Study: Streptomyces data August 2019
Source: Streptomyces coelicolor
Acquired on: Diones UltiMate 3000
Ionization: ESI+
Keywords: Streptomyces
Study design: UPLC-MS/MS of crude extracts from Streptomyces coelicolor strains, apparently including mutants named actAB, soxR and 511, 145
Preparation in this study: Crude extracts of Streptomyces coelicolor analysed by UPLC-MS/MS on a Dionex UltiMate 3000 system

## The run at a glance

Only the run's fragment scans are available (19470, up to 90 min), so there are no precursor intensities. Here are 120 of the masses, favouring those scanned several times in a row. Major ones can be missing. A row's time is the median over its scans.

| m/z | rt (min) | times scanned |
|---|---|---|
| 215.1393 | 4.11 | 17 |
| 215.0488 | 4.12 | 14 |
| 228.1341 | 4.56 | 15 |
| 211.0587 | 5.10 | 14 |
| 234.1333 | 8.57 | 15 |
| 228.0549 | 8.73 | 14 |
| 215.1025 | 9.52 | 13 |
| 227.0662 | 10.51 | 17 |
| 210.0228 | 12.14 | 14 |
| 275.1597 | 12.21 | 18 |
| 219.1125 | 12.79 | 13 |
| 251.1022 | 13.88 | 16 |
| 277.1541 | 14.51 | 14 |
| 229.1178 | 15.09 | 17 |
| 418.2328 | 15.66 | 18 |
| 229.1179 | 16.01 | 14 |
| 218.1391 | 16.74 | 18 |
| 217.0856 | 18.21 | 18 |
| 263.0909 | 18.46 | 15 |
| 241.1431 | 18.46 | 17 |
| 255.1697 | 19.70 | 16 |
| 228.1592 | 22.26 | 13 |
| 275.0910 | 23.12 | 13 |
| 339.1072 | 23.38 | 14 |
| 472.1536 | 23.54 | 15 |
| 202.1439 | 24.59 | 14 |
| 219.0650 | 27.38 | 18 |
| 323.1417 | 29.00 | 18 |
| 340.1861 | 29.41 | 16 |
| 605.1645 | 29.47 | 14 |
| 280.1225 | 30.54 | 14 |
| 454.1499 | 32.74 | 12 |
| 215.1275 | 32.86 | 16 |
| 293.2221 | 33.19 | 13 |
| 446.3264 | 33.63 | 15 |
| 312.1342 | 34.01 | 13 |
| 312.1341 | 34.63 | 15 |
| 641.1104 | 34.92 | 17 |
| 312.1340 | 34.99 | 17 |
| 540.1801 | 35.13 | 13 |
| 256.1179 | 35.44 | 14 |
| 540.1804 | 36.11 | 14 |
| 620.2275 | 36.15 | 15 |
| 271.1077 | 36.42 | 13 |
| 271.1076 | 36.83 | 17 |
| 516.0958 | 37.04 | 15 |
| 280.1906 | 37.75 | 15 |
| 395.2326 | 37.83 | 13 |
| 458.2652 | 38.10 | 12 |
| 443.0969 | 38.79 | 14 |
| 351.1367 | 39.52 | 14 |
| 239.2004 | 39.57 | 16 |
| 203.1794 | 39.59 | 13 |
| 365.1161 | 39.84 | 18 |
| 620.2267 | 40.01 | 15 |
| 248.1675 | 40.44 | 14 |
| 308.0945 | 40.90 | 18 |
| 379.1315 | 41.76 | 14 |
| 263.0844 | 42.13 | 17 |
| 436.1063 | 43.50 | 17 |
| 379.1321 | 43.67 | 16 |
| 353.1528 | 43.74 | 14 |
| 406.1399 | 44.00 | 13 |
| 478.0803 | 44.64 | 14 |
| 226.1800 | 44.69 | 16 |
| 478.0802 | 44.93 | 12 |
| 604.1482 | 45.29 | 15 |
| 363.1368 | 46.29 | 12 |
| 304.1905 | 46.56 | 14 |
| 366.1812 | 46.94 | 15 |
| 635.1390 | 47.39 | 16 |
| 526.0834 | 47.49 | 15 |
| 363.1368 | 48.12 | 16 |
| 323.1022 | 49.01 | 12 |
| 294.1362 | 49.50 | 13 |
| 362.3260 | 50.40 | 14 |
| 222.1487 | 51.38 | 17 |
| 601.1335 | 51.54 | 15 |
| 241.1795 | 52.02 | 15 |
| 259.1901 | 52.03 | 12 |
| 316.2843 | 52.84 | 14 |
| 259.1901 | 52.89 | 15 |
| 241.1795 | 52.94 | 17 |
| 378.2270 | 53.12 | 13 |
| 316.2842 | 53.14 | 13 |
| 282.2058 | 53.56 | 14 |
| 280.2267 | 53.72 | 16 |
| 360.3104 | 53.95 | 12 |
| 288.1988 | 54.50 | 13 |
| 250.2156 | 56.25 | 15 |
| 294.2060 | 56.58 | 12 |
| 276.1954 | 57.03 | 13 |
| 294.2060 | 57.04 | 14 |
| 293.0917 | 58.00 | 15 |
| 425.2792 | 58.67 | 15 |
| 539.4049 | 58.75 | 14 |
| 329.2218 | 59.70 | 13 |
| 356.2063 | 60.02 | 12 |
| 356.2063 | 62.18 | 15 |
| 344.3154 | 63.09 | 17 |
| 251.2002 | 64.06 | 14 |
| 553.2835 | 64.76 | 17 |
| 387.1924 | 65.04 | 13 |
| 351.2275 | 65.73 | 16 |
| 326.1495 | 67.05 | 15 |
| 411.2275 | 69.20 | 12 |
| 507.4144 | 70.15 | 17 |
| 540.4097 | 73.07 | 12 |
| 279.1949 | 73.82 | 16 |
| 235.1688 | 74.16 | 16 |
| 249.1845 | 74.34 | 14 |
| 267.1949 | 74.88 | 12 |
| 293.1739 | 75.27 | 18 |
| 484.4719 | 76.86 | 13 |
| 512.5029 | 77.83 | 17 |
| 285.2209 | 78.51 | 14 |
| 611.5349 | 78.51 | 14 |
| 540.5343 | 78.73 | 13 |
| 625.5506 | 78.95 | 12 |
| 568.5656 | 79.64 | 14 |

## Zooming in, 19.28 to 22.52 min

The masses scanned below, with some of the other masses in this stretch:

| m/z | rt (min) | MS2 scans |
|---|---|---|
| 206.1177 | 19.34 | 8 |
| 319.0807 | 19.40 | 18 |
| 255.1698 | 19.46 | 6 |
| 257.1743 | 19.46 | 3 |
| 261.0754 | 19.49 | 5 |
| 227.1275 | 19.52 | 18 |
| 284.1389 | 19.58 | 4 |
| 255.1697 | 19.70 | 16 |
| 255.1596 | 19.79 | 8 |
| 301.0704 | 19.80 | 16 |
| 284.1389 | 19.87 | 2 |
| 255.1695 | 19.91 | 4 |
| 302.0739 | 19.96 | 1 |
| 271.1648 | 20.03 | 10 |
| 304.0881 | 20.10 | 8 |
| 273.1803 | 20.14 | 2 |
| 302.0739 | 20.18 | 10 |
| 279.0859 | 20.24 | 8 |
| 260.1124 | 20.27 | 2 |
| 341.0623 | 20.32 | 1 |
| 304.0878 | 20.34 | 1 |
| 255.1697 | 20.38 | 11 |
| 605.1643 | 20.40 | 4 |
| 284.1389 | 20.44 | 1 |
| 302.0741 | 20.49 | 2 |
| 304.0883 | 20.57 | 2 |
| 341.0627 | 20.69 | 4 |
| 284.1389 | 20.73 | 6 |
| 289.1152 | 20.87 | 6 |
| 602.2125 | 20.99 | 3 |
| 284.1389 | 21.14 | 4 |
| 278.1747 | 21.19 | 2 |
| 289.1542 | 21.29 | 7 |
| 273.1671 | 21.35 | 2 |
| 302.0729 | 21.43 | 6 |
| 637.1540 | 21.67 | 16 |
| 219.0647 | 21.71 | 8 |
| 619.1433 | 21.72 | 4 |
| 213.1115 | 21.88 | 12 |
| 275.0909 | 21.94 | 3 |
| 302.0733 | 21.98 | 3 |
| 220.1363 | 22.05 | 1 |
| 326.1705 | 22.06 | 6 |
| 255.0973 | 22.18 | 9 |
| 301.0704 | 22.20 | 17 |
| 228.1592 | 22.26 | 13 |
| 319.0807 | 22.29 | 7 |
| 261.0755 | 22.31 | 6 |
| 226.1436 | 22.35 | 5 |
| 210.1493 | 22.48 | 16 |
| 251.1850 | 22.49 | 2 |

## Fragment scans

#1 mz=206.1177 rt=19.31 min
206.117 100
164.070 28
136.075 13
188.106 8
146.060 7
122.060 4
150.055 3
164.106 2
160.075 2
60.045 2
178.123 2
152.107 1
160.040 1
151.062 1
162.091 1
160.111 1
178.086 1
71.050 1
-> Ion formula C12H16NO2+; adduct and structure open.
Assigned peaks: m/z 60.045 C2H6NO+ (loss of C10H10O); m/z 122.060 C7H8NO+ (loss of C5H8O); m/z 136.075 C8H10NO+ (loss of C4H6O); m/z 146.060 C9H8NO+ (loss of C3H8O); m/z 150.055 C8H8NO2+ (loss of C4H8); m/z 152.107 C9H14NO+ (loss of C3H2O); m/z 160.075 C10H10NO+ (loss of C2H6O); m/z 160.111 C11H14N+ (loss of CH2O2); m/z 162.091 C10H12NO+ (loss of C2H4O); m/z 164.070 C9H10NO2+ (loss of C3H6); m/z 164.106 C10H14NO+ (loss of C2H2O); m/z 178.086 C10H12NO2+ (loss of C2H4); m/z 178.123 C11H16NO+ (loss of CO); m/z 188.106 C12H14NO+ (loss of H2O); m/z 206.117 C12H16NO2+ precursor

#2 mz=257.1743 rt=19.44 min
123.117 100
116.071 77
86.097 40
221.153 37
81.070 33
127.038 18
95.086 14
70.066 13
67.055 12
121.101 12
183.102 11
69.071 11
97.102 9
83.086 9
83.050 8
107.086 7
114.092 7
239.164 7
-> Neutral losses: 2 H2O to 221.153. Fragments with one fitting formula: 123.117 C9H15+, 121.101 C9H13+, 107.086 C8H11+, 97.102 C7H13+, 95.086 C7H11+, 86.097 C5H12N+, 83.086 C6H11+, 83.050 C5H7O+, 81.070 C6H9+, 70.066 C4H8N+, 69.071 C5H9+. Commonly read as 86.097 (leucine or isoleucine immonium), though other structures fit. No confident formula. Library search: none.

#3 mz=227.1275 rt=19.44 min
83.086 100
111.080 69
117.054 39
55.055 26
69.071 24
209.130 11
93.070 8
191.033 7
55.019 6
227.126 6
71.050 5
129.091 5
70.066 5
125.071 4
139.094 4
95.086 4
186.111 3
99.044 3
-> C12H19O4+; most likely C12H18O4 as [M+H]+. No structure assigned.
Assigned peaks: m/z 55.019 C3H3O+ (loss of C9H16O3); m/z 55.055 C4H7+ (loss of C8H12O4); m/z 69.071 C5H9+ (loss of C7H10O4); m/z 71.050 C4H7O+ (loss of C8H12O3); m/z 83.086 C6H11+ (loss of C6H8O4); m/z 93.070 C7H9+ (loss of C5H10O4); m/z 111.080 C7H11O+ (loss of C5H8O3); m/z 117.054 C5H9O3+ (loss of C7H10O); m/z 129.091 C7H13O2+ (loss of C5H6O2); m/z 227.126 C12H19O4+ precursor

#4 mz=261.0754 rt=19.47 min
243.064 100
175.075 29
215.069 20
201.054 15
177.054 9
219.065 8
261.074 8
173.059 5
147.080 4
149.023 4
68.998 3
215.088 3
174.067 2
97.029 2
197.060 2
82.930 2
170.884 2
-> C14H13O5+; most likely C14H12O5 as [M+H]+. No structure assigned.
Structure candidates for C14H12O5 [M+H]+, most likely first: O=C1CC(O)Cc2cc3cc(O)cc(O)c3c(O)c21 (in silico) (12%); CC(=O)c1c(O)cccc1Cc1cc(O)cc(=O)o1 (in silico) (4%); something else (84%)
Assigned peaks: m/z 147.080 C10H11O+ (loss of C4H2O4); m/z 173.059 C11H9O2+ (loss of C3H4O3); m/z 175.075 C11H11O2+ (loss of C3H2O3); m/z 177.054 C10H9O3+ (loss of C4H4O2); m/z 201.054 C12H9O3+ (loss of C2H4O2); m/z 215.069 C13H11O3+ (loss of CH2O2); m/z 219.065 C12H11O4+ (loss of C2H2O); m/z 243.064 C14H11O4+ (loss of H2O); m/z 261.074 C14H13O5+ precursor

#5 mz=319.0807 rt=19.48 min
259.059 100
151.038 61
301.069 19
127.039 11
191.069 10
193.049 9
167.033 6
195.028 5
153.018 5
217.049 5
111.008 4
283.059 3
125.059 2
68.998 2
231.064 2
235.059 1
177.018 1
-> [M+H]+, C16H14O7, Cc1cc(O)cc2c1C(=O)CC(O)(Cc1cc(=O)cc(O)o1)O2, Octoketide 4b [level 2] Isomers are not excluded. Class: Organoheterocyclic compounds / Benzopyrans.
Assigned peaks: m/z 68.998 C3HO2+; m/z 111.008 C5H3O3+; m/z 125.059 C7H9O2+ (loss of C9H6O5); m/z 127.039 C6H7O3+ (loss of C10H8O4); m/z 151.038 C8H7O3+ (loss of C8H8O4); m/z 153.018 C7H5O4+ (loss of C9H10O3); m/z 191.069 C11H11O3+ (loss of C5H4O4); m/z 193.049 C10H9O4+ (loss of C6H6O3); m/z 195.028 C9H7O5+ (loss of C7H8O2); m/z 217.049 C12H9O4+ (loss of C4H6O3); m/z 259.059 C14H11O5+ (loss of C2H4O2); m/z 301.069 C16H13O6+ (loss of H2O)

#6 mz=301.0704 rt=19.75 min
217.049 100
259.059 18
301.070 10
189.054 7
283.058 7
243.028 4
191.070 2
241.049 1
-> Ion formula C16H13O6+; adduct and structure open.
Assigned peaks: m/z 189.054 C11H9O3+ (loss of C5H4O3); m/z 217.049 C12H9O4+ (loss of C4H4O2); m/z 259.059 C14H11O5+ (loss of C2H2O); m/z 283.058 C16H11O5+ (loss of H2O); m/z 301.070 C16H13O6+ precursor

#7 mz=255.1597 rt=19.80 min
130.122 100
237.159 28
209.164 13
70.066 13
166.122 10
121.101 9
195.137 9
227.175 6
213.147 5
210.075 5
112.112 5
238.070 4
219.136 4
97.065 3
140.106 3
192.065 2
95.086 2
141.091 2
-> Fragments with one fitting formula: 121.101 C9H13+, 70.066 C4H8N+. No confident formula. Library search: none.

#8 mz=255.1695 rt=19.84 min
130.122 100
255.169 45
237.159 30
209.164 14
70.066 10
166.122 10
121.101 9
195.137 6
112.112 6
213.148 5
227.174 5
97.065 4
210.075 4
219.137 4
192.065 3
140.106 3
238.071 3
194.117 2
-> C13H23N2O3+; most likely C13H22N2O3 as [M+H]+. No structure assigned. Class: Carboxylic acids and derivatives.
Assigned peaks: m/z 70.066 C4H8N+ (loss of C9H15NO3); m/z 97.065 C6H9O+ (loss of C7H14N2O2); m/z 112.112 C7H14N+ (loss of C6H9NO3); m/z 121.101 C9H13+ (loss of C4H10N2O3); m/z 130.122 C7H16NO+ (loss of C6H7NO2); m/z 166.122 C10H16NO+ (loss of C3H7NO2); m/z 195.137 C12H19O2+ (loss of CH4N2O); m/z 209.164 C12H21N2O+ (loss of CH2O2); m/z 213.148 C12H21O3+ (loss of CH2N2); m/z 227.174 C12H23N2O2+ (loss of CO); m/z 237.159 C13H21N2O2+ (loss of H2O); m/z 255.169 C13H23N2O3+ precursor

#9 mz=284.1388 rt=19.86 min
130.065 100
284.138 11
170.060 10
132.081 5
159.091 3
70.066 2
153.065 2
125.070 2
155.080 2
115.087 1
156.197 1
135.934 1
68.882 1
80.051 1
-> C16H17N3O2, seen as [M+H]+. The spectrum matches cyclo(L-Trp-L-Pro), O=C1NC(Cc2c[nH]c3ccccc23)C(=O)N2CCCC12 (MSI level 2).
Assigned peaks: m/z 70.066 C4H8N+ pyrrolinium (proline/pyrrolidine immonium); m/z 115.087 C5H11N2O+ (loss of C11H7NO); m/z 125.070 C6H9N2O+ (loss of C10H9NO); m/z 130.065 C9H8N+ indolylmethyl (quinolinium); m/z 132.081 C9H10N+ (loss of C7H8N2O2); m/z 153.065 C7H9N2O2+ (loss of C9H9N); m/z 155.080 C7H11N2O2+ (loss of C9H7N); m/z 159.091 C10H11N2+ tryptophan immonium; m/z 170.060 C11H8NO+ (loss of C5H10N2O); m/z 284.138 C16H18N3O2+ precursor

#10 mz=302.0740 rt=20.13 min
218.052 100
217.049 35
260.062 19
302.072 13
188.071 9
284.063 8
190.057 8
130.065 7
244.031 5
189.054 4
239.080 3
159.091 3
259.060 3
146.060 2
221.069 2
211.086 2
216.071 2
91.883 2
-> Ion formula C16H13O6+; adduct and structure open. The selected precursor is its M+1 isotope peak.

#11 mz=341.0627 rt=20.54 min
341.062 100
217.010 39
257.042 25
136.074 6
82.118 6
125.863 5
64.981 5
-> Ion formula probably C16H14NaO7+. Another ion of the same compound would help confirm this.
Assigned peaks: m/z 217.010 C9H6NaO5+ (loss of C7H8O2); m/z 257.042 C12H10NaO5+ (loss of C4H4O2); m/z 341.062 C16H14NaO7+ precursor

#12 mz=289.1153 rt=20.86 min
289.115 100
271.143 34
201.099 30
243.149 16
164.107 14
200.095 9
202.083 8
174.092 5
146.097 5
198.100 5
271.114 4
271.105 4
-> Ion formula probably C13H18N2NaO4+.
Assigned peaks: m/z 146.097 C10H12N+ (loss of C3H6NNaO4); m/z 164.107 C10H14NO+ (loss of C3H4NNaO3); m/z 174.092 C11H12NO+ (loss of C2H6NNaO3); m/z 200.095 C12H12N2O+•; m/z 201.099 C10H14N2NaO+ (loss of C3H4O3); m/z 202.083 C10H13NNaO2+ (loss of C3H5NO2); m/z 271.105 C13H16N2NaO3+ (loss of H2O); m/z 289.115 C13H18N2NaO4+ precursor

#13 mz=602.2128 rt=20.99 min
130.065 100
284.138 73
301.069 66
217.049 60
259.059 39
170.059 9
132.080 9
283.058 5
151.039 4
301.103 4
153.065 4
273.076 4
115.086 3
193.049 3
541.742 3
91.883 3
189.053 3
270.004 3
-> Fragments with one fitting formula: 132.080 C9H10N+, 130.065 C9H8N+. Commonly read as 130.065 (indole methylene), though other structures fit. No confident formula. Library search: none.

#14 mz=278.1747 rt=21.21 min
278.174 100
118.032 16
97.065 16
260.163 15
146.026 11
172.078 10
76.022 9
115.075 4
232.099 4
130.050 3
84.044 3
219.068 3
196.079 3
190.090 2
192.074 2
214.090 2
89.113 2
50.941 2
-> C16H24NO3+; most likely C16H23NO3 as [M+H]+. No structure assigned.

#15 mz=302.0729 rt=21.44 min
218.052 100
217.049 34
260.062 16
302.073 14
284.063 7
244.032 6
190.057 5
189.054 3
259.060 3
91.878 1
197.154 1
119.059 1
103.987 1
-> Ion formula C16H13O6+; adduct and structure open. The selected precursor is its M+1 isotope peak.

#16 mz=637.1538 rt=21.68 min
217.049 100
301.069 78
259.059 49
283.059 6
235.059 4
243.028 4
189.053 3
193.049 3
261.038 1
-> Ion formula probably C32H29O14+.
Assigned peaks: m/z 217.049 C12H9O4+; m/z 235.059 C12H11O5+; m/z 243.028 C13H7O5+; m/z 259.059 C14H11O5+; m/z 283.059 C16H11O5+; m/z 301.069 C16H13O6+

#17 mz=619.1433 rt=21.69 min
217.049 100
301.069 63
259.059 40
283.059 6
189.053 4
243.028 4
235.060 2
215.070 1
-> Ranked ion formulas (unconfirmed): C32H27O13+ 0.20. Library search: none.

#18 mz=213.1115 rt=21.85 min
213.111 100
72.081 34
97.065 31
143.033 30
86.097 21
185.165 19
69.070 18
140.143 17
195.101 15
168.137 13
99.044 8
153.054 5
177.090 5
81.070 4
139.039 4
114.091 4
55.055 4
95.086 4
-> Neutral losses: H2O to 195.101, 2 H2O to 177.090. Fragments with one fitting formula: 99.044 C5H7O2+, 97.065 C6H9O+, 95.086 C7H11+, 81.070 C6H9+, 72.081 C4H10N+, 69.070 C5H9+, 55.055 C4H7+. No confident formula. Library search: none.

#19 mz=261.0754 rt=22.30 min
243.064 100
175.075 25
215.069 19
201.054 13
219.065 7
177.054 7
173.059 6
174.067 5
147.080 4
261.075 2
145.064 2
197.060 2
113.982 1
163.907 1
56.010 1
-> C14H13O5+; most likely C14H12O5 as [M+H]+. No structure assigned.
Structure candidates for C14H12O5 [M+H]+, most likely first: O=C1CC(O)Cc2cc3cc(O)cc(O)c3c(O)c21 (in silico) (12%); CC(=O)c1c(O)cccc1Cc1cc(O)cc(=O)o1 (in silico) (4%); something else (84%)
Assigned peaks: m/z 147.080 C10H11O+ (loss of C4H2O4); m/z 173.059 C11H9O2+ (loss of C3H4O3); m/z 175.075 C11H11O2+ (loss of C3H2O3); m/z 177.054 C10H9O3+ (loss of C4H4O2); m/z 201.054 C12H9O3+ (loss of C2H4O2); m/z 215.069 C13H11O3+ (loss of CH2O2); m/z 219.065 C12H11O4+ (loss of C2H2O); m/z 243.064 C14H11O4+ (loss of H2O); m/z 261.075 C14H13O5+ precursor

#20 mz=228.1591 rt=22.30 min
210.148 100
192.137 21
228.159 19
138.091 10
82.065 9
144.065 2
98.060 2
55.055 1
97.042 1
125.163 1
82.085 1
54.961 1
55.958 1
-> C12H22NO3+; most likely C12H21NO3 as [M+H]+. No structure assigned.
Assigned peaks: m/z 82.065 C5H8N+ (loss of C7H14O3); m/z 138.091 C8H12NO+ (loss of C4H10O2); m/z 192.137 C12H18NO+ (loss of 2 H2O); m/z 210.148 C12H20NO2+ (loss of H2O); m/z 228.159 C12H22NO3+ precursor

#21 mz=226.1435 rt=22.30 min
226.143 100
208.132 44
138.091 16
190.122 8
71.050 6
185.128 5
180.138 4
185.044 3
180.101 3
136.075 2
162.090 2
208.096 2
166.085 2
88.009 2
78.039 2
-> C12H20NO3+; most likely C12H19NO3 as [M+H]+. No structure assigned.
Assigned peaks: m/z 71.050 C4H7O+ (loss of C8H13NO2); m/z 136.075 C8H10NO+ (loss of C4H10O2); m/z 138.091 C8H12NO+ (loss of C4H8O2); m/z 166.085 C9H12NO2+ (loss of C3H8O); m/z 180.101 C10H14NO2+ (loss of C2H6O); m/z 180.138 C11H18NO+ (loss of CH2O2); m/z 190.122 C12H16NO+ (loss of 2 H2O); m/z 208.132 C12H18NO2+ (loss of H2O); m/z 226.143 C12H20NO3+ precursor

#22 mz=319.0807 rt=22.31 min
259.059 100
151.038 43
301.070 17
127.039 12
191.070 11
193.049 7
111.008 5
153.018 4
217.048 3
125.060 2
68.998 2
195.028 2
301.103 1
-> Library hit: Octoketide 4b; C16H14O7; [M+H]+; Cc1cc(O)cc2c1C(=O)CC(O)(Cc1cc(=O)cc(O)o1)O2.
Assigned peaks: m/z 68.998 C3HO2+; m/z 111.008 C5H3O3+; m/z 125.060 C7H9O2+ (loss of C9H6O5); m/z 127.039 C6H7O3+ (loss of C10H8O4); m/z 151.038 C8H7O3+ (loss of C8H8O4); m/z 153.018 C7H5O4+ (loss of C9H10O3); m/z 191.070 C11H11O3+ (loss of C5H4O4); m/z 193.049 C10H9O4+ (loss of C6H6O3); m/z 195.028 C9H7O5+ (loss of C7H8O2); m/z 217.048 C12H9O4+ (loss of C4H6O3); m/z 259.059 C14H11O5+ (loss of C2H4O2); m/z 301.070 C16H13O6+ (loss of H2O)

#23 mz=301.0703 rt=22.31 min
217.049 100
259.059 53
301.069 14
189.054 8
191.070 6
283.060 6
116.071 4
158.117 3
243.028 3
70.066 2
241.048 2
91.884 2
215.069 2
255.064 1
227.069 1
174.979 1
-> Ion formula C16H13O6+; adduct and structure open.
Assigned peaks: m/z 189.054 C11H9O3+ (loss of C5H4O3); m/z 217.049 C12H9O4+ (loss of C4H4O2); m/z 259.059 C14H11O5+ (loss of C2H2O); m/z 283.060 C16H11O5+ (loss of H2O); m/z 301.069 C16H13O6+ precursor

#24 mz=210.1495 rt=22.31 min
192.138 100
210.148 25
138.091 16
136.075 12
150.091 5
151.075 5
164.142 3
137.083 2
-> Ion formula C12H20NO2+; adduct and structure open.
Assigned peaks: m/z 136.075 C8H10NO+ (loss of C4H10O); m/z 138.091 C8H12NO+ (loss of C4H8O); m/z 150.091 C9H12NO+ (loss of C3H8O); m/z 151.075 C9H11O2+ (loss of C3H9N); m/z 192.138 C12H18NO+ (loss of H2O); m/z 210.148 C12H20NO2+ precursor

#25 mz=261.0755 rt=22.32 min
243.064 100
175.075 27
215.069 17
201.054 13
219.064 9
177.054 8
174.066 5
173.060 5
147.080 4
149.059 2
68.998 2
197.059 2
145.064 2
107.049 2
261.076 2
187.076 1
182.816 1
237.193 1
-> C14H13O5+; most likely C14H12O5 as [M+H]+. No structure assigned.
Structure candidates for C14H12O5 [M+H]+, most likely first: O=C1CC(O)Cc2cc3cc(O)cc(O)c3c(O)c21 (in silico) (12%); CC(=O)c1c(O)cccc1Cc1cc(O)cc(=O)o1 (in silico) (4%); something else (84%)
Assigned peaks: m/z 173.060 C11H9O2+ (loss of C3H4O3); m/z 175.075 C11H11O2+ (loss of C3H2O3); m/z 177.054 C10H9O3+ (loss of C4H4O2); m/z 201.054 C12H9O3+ (loss of C2H4O2); m/z 215.069 C13H11O3+ (loss of CH2O2); m/z 219.064 C12H11O4+ (loss of C2H2O); m/z 243.064 C14H11O4+ (loss of H2O); m/z 261.076 C14H13O5+ precursor

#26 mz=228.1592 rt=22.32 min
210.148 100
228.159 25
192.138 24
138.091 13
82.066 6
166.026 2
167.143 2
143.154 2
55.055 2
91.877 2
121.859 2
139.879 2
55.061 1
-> C12H22NO3+; most likely C12H21NO3 as [M+H]+. No structure assigned.
Assigned peaks: m/z 82.066 C5H8N+ (loss of C7H14O3); m/z 138.091 C8H12NO+ (loss of C4H10O2); m/z 192.138 C12H18NO+ (loss of 2 H2O); m/z 210.148 C12H20NO2+ (loss of H2O); m/z 228.159 C12H22NO3+ precursor

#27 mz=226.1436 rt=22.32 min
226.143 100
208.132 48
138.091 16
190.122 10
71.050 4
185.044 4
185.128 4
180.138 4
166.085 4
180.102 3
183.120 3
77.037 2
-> C12H20NO3+; most likely C12H19NO3 as [M+H]+. No structure assigned.
Assigned peaks: m/z 71.050 C4H7O+ (loss of C8H13NO2); m/z 138.091 C8H12NO+ (loss of C4H8O2); m/z 166.085 C9H12NO2+ (loss of C3H8O); m/z 180.102 C10H14NO2+ (loss of C2H6O); m/z 180.138 C11H18NO+ (loss of CH2O2); m/z 190.122 C12H16NO+ (loss of 2 H2O); m/z 208.132 C12H18NO2+ (loss of H2O); m/z 226.143 C12H20NO3+ precursor

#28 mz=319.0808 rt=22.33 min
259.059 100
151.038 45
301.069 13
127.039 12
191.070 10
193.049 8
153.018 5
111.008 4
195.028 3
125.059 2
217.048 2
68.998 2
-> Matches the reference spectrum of Octoketide 4b. Formula C16H14O7, ion [M+H]+, structure Cc1cc(O)cc2c1C(=O)CC(O)(Cc1cc(=O)cc(O)o1)O2. Isomers are not excluded.
Assigned peaks: m/z 68.998 C3HO2+; m/z 111.008 C5H3O3+; m/z 125.059 C7H9O2+ (loss of C9H6O5); m/z 127.039 C6H7O3+ (loss of C10H8O4); m/z 151.038 C8H7O3+ (loss of C8H8O4); m/z 153.018 C7H5O4+ (loss of C9H10O3); m/z 191.070 C11H11O3+ (loss of C5H4O4); m/z 193.049 C10H9O4+ (loss of C6H6O3); m/z 195.028 C9H7O5+ (loss of C7H8O2); m/z 217.048 C12H9O4+ (loss of C4H6O3); m/z 259.059 C14H11O5+ (loss of C2H4O2); m/z 301.069 C16H13O6+ (loss of H2O)

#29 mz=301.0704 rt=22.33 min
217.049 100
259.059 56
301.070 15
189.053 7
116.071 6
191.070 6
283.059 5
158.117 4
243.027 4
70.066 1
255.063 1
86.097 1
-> Ion formula C16H13O6+; adduct and structure open.
Assigned peaks: m/z 189.053 C11H9O3+ (loss of C5H4O3); m/z 217.049 C12H9O4+ (loss of C4H4O2); m/z 243.027 C13H7O5+ (loss of C3H6O); m/z 259.059 C14H11O5+ (loss of C2H2O); m/z 283.059 C16H11O5+ (loss of H2O); m/z 301.070 C16H13O6+ precursor

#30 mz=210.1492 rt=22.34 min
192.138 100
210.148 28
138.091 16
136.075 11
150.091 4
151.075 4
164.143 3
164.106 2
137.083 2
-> Ion formula C12H20NO2+; adduct and structure open.
Assigned peaks: m/z 136.075 C8H10NO+ (loss of C4H10O); m/z 138.091 C8H12NO+ (loss of C4H8O); m/z 150.091 C9H12NO+ (loss of C3H8O); m/z 151.075 C9H11O2+ (loss of C3H9N); m/z 192.138 C12H18NO+ (loss of H2O); m/z 210.148 C12H20NO2+ precursor

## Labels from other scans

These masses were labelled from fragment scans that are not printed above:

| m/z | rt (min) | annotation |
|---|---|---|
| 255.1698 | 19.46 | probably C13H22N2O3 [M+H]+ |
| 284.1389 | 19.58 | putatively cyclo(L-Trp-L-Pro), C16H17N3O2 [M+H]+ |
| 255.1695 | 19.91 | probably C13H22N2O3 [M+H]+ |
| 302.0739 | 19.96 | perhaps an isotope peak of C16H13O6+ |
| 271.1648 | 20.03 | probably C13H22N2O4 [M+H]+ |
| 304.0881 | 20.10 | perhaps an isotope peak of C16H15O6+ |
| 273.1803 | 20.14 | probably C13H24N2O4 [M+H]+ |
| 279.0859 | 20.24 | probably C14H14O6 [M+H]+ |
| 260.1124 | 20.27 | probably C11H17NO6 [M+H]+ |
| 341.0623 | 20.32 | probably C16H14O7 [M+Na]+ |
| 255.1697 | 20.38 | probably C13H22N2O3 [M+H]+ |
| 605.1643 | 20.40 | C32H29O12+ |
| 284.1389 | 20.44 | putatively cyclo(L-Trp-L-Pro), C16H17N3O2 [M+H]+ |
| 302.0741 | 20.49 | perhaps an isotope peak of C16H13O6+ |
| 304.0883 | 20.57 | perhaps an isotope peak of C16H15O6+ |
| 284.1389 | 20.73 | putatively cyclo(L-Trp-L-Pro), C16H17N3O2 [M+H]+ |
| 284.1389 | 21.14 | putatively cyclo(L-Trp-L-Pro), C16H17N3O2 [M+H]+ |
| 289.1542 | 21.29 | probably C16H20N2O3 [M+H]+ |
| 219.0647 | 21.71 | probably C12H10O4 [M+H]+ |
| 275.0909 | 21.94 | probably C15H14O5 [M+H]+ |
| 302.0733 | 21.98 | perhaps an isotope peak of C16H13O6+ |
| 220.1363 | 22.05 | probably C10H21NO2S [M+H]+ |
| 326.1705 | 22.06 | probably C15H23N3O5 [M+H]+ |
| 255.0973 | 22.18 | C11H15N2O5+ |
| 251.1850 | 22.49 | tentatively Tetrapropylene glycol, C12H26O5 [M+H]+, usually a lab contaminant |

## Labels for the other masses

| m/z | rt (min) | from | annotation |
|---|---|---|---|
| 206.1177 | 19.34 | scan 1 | C12H16NO2+ |
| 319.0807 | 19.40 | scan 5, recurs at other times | putatively Octoketide 4b, C16H14O7 [M+H]+ (perhaps background, or a peak's tail) |
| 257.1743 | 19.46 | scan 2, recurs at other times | unassigned (perhaps background, or a peak's tail) |
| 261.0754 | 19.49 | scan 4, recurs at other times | probably C14H12O5 [M+H]+ (perhaps background, or a peak's tail) |
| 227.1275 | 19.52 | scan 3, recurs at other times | probably C12H18O4 [M+H]+ (perhaps background, or a peak's tail) |
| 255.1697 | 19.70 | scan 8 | probably C13H22N2O3 [M+H]+ |
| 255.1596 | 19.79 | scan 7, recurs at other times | unassigned (perhaps background, or a peak's tail) |
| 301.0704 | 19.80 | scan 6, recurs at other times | C16H13O6+ (perhaps background, or a peak's tail) |
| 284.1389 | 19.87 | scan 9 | putatively cyclo(L-Trp-L-Pro), C16H17N3O2 [M+H]+ |
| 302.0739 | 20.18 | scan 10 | perhaps an isotope peak of C16H13O6+ |
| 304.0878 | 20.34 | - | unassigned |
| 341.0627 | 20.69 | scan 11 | tentatively C16H14NaO7+ |
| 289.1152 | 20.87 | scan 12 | tentatively C13H18N2NaO4+ |
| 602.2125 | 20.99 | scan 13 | unassigned |
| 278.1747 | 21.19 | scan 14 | probably C16H23NO3 [M+H]+ |
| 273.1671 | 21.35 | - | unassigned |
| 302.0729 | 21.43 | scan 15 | perhaps an isotope peak of C16H13O6+ |
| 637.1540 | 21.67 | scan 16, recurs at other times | tentatively C32H29O14+ (perhaps background, or a peak's tail) |
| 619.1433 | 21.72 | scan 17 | unassigned |
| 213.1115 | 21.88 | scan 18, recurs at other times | unassigned (perhaps background, or a peak's tail) |
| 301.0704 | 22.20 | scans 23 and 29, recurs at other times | C16H13O6+ (perhaps background, or a peak's tail) |
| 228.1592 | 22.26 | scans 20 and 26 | probably C12H21NO3 [M+H]+ |
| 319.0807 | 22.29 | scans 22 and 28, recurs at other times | putatively Octoketide 4b, C16H14O7 [M+H]+ (perhaps background, or a peak's tail) |
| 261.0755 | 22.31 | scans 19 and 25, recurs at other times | probably C14H12O5 [M+H]+ (perhaps background, or a peak's tail) |
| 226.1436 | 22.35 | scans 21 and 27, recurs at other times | probably C12H19NO3 [M+H]+ (perhaps background, or a peak's tail) |
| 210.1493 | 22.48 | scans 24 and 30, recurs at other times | C12H20NO2+ (perhaps background, or a peak's tail) |